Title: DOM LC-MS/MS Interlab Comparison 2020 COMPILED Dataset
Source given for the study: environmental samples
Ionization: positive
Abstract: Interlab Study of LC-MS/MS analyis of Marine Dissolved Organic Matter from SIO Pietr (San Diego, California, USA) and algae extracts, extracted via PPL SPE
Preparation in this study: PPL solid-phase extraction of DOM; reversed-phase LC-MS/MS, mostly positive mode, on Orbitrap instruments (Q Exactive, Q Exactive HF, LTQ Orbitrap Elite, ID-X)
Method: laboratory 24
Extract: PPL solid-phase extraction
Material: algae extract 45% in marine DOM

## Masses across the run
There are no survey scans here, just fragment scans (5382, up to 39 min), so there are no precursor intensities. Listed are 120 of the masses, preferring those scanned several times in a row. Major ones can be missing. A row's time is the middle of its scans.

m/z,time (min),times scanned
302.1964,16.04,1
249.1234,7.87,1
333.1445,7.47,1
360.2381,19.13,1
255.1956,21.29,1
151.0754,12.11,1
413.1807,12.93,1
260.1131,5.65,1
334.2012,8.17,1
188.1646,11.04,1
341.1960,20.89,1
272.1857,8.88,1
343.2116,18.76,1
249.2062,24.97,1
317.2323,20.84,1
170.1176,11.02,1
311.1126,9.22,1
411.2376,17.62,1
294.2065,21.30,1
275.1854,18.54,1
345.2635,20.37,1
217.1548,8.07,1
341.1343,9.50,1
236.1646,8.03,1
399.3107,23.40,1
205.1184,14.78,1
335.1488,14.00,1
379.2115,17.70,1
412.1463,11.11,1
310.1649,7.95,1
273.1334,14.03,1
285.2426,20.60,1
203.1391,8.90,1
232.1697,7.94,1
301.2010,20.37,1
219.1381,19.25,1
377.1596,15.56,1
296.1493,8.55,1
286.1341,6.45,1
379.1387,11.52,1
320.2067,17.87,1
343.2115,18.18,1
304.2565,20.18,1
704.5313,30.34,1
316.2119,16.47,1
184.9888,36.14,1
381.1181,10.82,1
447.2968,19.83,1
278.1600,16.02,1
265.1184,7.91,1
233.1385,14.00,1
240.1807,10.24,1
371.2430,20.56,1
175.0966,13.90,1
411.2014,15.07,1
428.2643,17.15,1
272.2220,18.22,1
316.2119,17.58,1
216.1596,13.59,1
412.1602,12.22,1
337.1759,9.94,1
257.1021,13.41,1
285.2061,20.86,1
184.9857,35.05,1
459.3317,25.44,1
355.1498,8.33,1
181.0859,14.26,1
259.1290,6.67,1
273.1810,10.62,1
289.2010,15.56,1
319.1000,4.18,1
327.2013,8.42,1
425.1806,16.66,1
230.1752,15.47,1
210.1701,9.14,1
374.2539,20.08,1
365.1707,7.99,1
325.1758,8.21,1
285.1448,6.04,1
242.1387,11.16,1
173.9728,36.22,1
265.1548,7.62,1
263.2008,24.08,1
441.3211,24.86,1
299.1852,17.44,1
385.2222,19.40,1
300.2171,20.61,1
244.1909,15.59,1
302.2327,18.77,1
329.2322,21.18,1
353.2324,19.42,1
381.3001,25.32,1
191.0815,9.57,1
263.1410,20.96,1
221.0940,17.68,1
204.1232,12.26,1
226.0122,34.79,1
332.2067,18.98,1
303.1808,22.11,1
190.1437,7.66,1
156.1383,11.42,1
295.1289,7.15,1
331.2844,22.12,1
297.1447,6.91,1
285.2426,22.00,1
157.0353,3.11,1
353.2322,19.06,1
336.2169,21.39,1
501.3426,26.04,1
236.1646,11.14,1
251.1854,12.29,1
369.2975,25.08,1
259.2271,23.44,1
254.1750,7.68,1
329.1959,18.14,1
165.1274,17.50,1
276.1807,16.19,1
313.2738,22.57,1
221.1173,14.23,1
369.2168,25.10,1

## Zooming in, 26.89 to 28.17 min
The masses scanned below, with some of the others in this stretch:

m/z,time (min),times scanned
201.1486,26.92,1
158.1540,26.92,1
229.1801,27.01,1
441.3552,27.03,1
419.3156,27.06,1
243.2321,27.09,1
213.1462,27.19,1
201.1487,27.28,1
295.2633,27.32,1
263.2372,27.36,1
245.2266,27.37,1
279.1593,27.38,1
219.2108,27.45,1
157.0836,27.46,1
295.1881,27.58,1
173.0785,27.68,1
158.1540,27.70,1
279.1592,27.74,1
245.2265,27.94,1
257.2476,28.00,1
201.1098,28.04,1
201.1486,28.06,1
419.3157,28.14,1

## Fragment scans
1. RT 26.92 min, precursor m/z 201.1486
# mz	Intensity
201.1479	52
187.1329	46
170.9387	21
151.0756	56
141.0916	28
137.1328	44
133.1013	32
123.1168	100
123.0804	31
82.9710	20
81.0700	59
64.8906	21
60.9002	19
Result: C11H21O3+; most likely C11H20O3 as [M+H]+. No structure assigned.
Fragment ions: m/z 81.0700 C6H9+; m/z 123.0804 C8H11O+; m/z 123.1168 C9H15+ (C2H6O3 lost); m/z 133.1013 C10H13+; m/z 137.1328 C10H17+ (CH2O2 + H2O lost); m/z 141.0916 C8H13O2+ (C3H8O lost); m/z 187.1329 C10H19O3+ (CH2 lost); m/z 201.1479 C11H21O3+ precursor

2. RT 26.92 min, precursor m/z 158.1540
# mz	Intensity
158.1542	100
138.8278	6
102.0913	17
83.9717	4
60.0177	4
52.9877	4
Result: C9H20NO+; most likely C9H19NO as [M+H]+. No structure assigned.

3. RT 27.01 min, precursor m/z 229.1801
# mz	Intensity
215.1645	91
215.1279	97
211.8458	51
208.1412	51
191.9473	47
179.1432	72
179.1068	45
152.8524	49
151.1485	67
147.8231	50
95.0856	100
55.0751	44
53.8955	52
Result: Tentative composition C13H25O3+.

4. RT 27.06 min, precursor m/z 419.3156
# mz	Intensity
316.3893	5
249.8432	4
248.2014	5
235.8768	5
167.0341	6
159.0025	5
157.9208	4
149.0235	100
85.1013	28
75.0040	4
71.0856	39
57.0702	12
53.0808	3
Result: Formula candidates: C26H43O4+, score 0.78. Top candidate: [M+H]+ of C26H42O4. Under C26H43O4+: fragment formulas: 167.0341 C8H7O4+, 149.0235 C8H5O3+, 85.1013 C6H13+, 71.0856 C5H11+, 57.0702 C4H9+. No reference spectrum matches.

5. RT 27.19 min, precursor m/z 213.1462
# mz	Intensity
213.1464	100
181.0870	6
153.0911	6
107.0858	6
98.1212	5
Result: Ion formula C10H22NaO3+; adduct and structure open. This ion alone may not settle the call.

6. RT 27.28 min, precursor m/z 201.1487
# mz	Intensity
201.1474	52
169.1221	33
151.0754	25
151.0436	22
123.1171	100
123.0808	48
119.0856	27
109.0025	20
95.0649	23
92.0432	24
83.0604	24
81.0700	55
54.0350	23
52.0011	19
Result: Tentative composition C11H21O3+.
Fragment ions: m/z 81.0700 C6H9+; m/z 119.0856 C9H11+; m/z 123.0808 C8H11O+; m/z 123.1171 C9H15+ (C2H6O3 lost); m/z 169.1221 C10H17O2+ (CH4O lost); m/z 201.1474 C11H21O3+ precursor
Candidates for C11H20O3 [M+H]+, with the chance of each: 3-Nonanon-1-yl acetate, CCCCCCC(=O)CCOC(C)=O (14%); 2-(4-methoxycyclohexyl)butanoic acid, CCC(C(=O)O)C1CCC(OC)CC1 (5%); none of these (81%)

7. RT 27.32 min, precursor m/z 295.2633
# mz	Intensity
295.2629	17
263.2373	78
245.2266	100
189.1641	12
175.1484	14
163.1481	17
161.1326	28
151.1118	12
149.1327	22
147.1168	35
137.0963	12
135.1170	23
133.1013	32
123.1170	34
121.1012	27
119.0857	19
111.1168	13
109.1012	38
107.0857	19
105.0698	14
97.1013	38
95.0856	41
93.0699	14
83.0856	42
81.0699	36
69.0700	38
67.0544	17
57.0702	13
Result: Tentatively the lipid FA 18:1;O methyl ester (C19H36O3, [M+H-H2O]+).
Fragment ions: m/z 57.0702 C4H9+; m/z 67.0544 C5H7+; m/z 69.0700 C5H9+; m/z 81.0699 C6H9+; m/z 83.0856 C6H11+; m/z 93.0699 C7H9+; m/z 95.0856 C7H11+; m/z 97.1013 C7H13+; m/z 105.0698 C8H9+; m/z 107.0857 C8H11+; m/z 109.1012 C8H13+; m/z 111.1168 C8H15+; m/z 119.0857 C9H11+; m/z 121.1012 C9H13+; m/z 123.1170 C9H15+; m/z 133.1013 C10H13+; m/z 135.1170 C10H15+; m/z 137.0963 C9H13O+; m/z 147.1168 C11H15+; m/z 149.1327 C11H17+; m/z 151.1118 C10H15O+; m/z 161.1326 C12H17+; m/z 163.1481 C12H19+; m/z 245.2266 C18H29+; m/z 263.2373 C18H31O+ (CH4O lost); m/z 295.2629 C19H35O2+ precursor

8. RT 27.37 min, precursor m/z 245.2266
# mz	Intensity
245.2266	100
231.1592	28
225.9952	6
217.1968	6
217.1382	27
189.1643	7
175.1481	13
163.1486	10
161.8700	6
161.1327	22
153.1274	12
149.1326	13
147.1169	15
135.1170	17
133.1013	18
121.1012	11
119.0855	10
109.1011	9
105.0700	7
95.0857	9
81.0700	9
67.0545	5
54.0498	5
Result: Tentative composition C18H29+.
Fragment ions: m/z 67.0545 C5H7+; m/z 81.0700 C6H9+; m/z 95.0857 C7H11+; m/z 105.0700 C8H9+; m/z 109.1011 C8H13+; m/z 119.0855 C9H11+; m/z 121.1012 C9H13+; m/z 133.1013 C10H13+; m/z 135.1170 C10H15+; m/z 147.1169 C11H15+ (C7H14 lost); m/z 149.1326 C11H17+ (C7H12 lost); m/z 161.1327 C12H17+ (C6H12 lost); m/z 163.1486 C12H19+ (C6H10 lost); m/z 175.1481 C13H19+ (C5H10 lost); m/z 189.1643 C14H21+ (C4H8 lost); m/z 245.2266 C18H29+ precursor

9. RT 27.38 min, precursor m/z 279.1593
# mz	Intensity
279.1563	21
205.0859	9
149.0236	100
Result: [M+H]+ of C16H22O4; a weak lead is Dibutyl phthalate, CCCCOC(=O)c1ccccc1C(=O)OCCCC or something close to it. Likely class: Benzene and substituted derivatives.
Fragment ions: m/z 149.0236 C8H5O3+; m/z 205.0859 C12H13O3+ (C4H10O lost); m/z 279.1563 C16H23O4+ precursor
Candidates for C16H22O4 [M+H]+, with the chance of each: Dibutyl phthalate, CCCCOC(=O)c1ccccc1C(=O)OCCCC (21%); none of these (79%)

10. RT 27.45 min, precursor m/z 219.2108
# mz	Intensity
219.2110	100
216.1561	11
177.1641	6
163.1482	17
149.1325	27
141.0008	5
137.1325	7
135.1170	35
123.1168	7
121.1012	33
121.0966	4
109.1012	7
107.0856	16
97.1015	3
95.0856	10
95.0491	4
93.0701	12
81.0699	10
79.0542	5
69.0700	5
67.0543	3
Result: Ion formula C16H27+; adduct and structure open. A better scan would help confirm this.
Fragment ions: m/z 67.0543 C5H7+; m/z 69.0700 C5H9+; m/z 79.0542 C6H7+; m/z 81.0699 C6H9+; m/z 93.0701 C7H9+; m/z 95.0856 C7H11+; m/z 97.1015 C7H13+; m/z 107.0856 C8H11+; m/z 109.1012 C8H13+; m/z 121.1012 C9H13+ (C7H14 lost); m/z 123.1168 C9H15+ (C7H12 lost); m/z 135.1170 C10H15+ (C6H12 lost); m/z 137.1325 C10H17+ (C6H10 lost); m/z 149.1325 C11H17+ (C5H10 lost); m/z 163.1482 C12H19+ (C4H8 lost); m/z 177.1641 C13H21+ (C3H6 lost); m/z 219.2110 C16H27+ precursor

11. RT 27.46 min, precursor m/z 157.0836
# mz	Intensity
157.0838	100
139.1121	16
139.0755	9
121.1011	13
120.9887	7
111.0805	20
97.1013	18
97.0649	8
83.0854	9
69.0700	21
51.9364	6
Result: Tentative composition C6H14NaO3+. A better scan would help confirm this.

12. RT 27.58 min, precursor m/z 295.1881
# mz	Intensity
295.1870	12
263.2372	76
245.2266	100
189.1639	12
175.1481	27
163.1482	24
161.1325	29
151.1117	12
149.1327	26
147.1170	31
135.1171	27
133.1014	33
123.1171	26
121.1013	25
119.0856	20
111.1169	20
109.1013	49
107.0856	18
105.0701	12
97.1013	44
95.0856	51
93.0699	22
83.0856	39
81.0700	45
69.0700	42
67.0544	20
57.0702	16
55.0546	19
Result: Low-mass fragments fit 123.1171 C9H15+, 111.1169 C8H15+, 109.1013 C8H13+, 97.1013 C7H13+, 95.0856 C7H11+, 93.0699 C7H9+, 83.0856 C6H11+, 81.0700 C6H9+, 69.0700 C5H9+, 67.0544 C5H7+, 57.0702 C4H9+, 55.0546 C4H7+. No formula scored well. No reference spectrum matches.

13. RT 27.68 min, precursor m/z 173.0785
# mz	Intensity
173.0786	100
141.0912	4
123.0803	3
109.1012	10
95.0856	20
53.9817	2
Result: No formula scored well. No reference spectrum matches.

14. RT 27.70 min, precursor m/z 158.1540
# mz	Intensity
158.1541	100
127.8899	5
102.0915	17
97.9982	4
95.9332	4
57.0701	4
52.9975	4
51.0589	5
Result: C9H20NO+; most likely C9H19NO as [M+H]+. No structure assigned.

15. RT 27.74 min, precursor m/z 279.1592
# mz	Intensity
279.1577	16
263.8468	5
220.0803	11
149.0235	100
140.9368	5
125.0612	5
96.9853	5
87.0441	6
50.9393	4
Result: C16H23O4+; most likely C16H22O4 as [M+H]+. No structure assigned. Likely class: Benzene and substituted derivatives.
Fragment ions: m/z 87.0441 C4H7O2+; m/z 149.0235 C8H5O3+; m/z 279.1577 C16H23O4+ precursor
Candidates for C16H22O4 [M+H]+, with the chance of each: Octyl hydrogen phthalate, CCCCCCCCOC(=O)c1ccccc1C(=O)O (15%); Dibutyl phthalate, CCCCOC(=O)c1ccccc1C(=O)OCCCC (6%); Diisobutyl phthalate, CC(C)COC(=O)c1ccccc1C(=O)OCC(C)C (6%); none of these (73%)

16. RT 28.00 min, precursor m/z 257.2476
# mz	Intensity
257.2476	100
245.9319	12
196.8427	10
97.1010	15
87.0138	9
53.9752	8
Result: Tentative composition C16H33O2+.

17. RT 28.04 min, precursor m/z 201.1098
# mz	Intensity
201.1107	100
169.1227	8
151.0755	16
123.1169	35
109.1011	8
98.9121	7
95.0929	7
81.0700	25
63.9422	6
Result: No formula scored well. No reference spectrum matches.

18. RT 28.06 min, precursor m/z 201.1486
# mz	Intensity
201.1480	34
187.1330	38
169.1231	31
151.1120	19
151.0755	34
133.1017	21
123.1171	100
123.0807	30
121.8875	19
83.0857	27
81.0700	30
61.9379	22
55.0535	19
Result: C11H21O3+; most likely C11H20O3 as [M+H]+. No structure assigned.
Fragment ions: m/z 55.0535 C4H7+; m/z 81.0700 C6H9+; m/z 83.0857 C6H11+; m/z 123.0807 C8H11O+; m/z 123.1171 C9H15+ (C2H6O3 lost); m/z 133.1017 C10H13+; m/z 151.1120 C10H15O+; m/z 169.1231 C10H17O2+ (CH4O lost); m/z 187.1330 C10H19O3+ (CH2 lost); m/z 201.1480 C11H21O3+ precursor

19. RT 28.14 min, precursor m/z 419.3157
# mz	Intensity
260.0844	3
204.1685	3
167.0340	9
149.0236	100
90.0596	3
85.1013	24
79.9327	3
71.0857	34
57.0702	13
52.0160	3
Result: Formula candidates: C26H43O4+, score 0.88. Under C26H43O4+: assigned product ions: 167.0340 C8H7O4+, 149.0236 C8H5O3+, 85.1013 C6H13+, 71.0857 C5H11+, 57.0702 C4H9+. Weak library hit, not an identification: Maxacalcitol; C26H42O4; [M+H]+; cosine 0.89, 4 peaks.

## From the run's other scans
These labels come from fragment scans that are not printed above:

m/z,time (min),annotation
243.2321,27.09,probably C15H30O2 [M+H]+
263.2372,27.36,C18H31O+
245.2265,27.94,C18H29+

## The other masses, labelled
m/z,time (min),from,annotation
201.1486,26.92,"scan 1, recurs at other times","probably C11H20O3 [M+H]+ (perhaps background, or a peak's tail)"
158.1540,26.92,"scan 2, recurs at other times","probably C9H19NO [M+H]+ (perhaps background, or a peak's tail)"
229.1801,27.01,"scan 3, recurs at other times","tentatively C13H25O3+ (perhaps background, or a peak's tail)"
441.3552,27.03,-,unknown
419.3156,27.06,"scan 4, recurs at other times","unknown (perhaps background, or a peak's tail)"
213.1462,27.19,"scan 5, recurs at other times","probably C10H22NaO3+ (perhaps background, or a peak's tail)"
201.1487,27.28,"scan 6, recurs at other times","tentatively C11H21O3+ (perhaps background, or a peak's tail)"
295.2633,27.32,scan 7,"tentatively FA 18:1;O methyl ester, C19H36O3 [M+H-H2O]+"
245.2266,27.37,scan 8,tentatively C18H29+
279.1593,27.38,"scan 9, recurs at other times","tentatively Dibutyl phthalate or an isomer, C16H22O4 [M+H]+, usually a lab contaminant (perhaps background, or a peak's tail)"
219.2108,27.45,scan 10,probably C16H27+
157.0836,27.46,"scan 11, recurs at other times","tentatively C6H14NaO3+ (perhaps background, or a peak's tail)"
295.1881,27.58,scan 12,unknown
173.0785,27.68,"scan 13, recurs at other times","unknown (perhaps background, or a peak's tail)"
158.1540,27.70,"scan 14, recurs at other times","probably C9H19NO [M+H]+ (perhaps background, or a peak's tail)"
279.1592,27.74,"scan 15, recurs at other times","probably C16H22O4 [M+H]+ (perhaps background, or a peak's tail)"
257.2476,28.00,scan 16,tentatively C16H33O2+
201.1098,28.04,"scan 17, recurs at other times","unknown (perhaps background, or a peak's tail)"
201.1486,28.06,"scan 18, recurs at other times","probably C11H20O3 [M+H]+ (perhaps background, or a peak's tail)"
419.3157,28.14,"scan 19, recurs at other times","unknown (perhaps background, or a peak's tail)"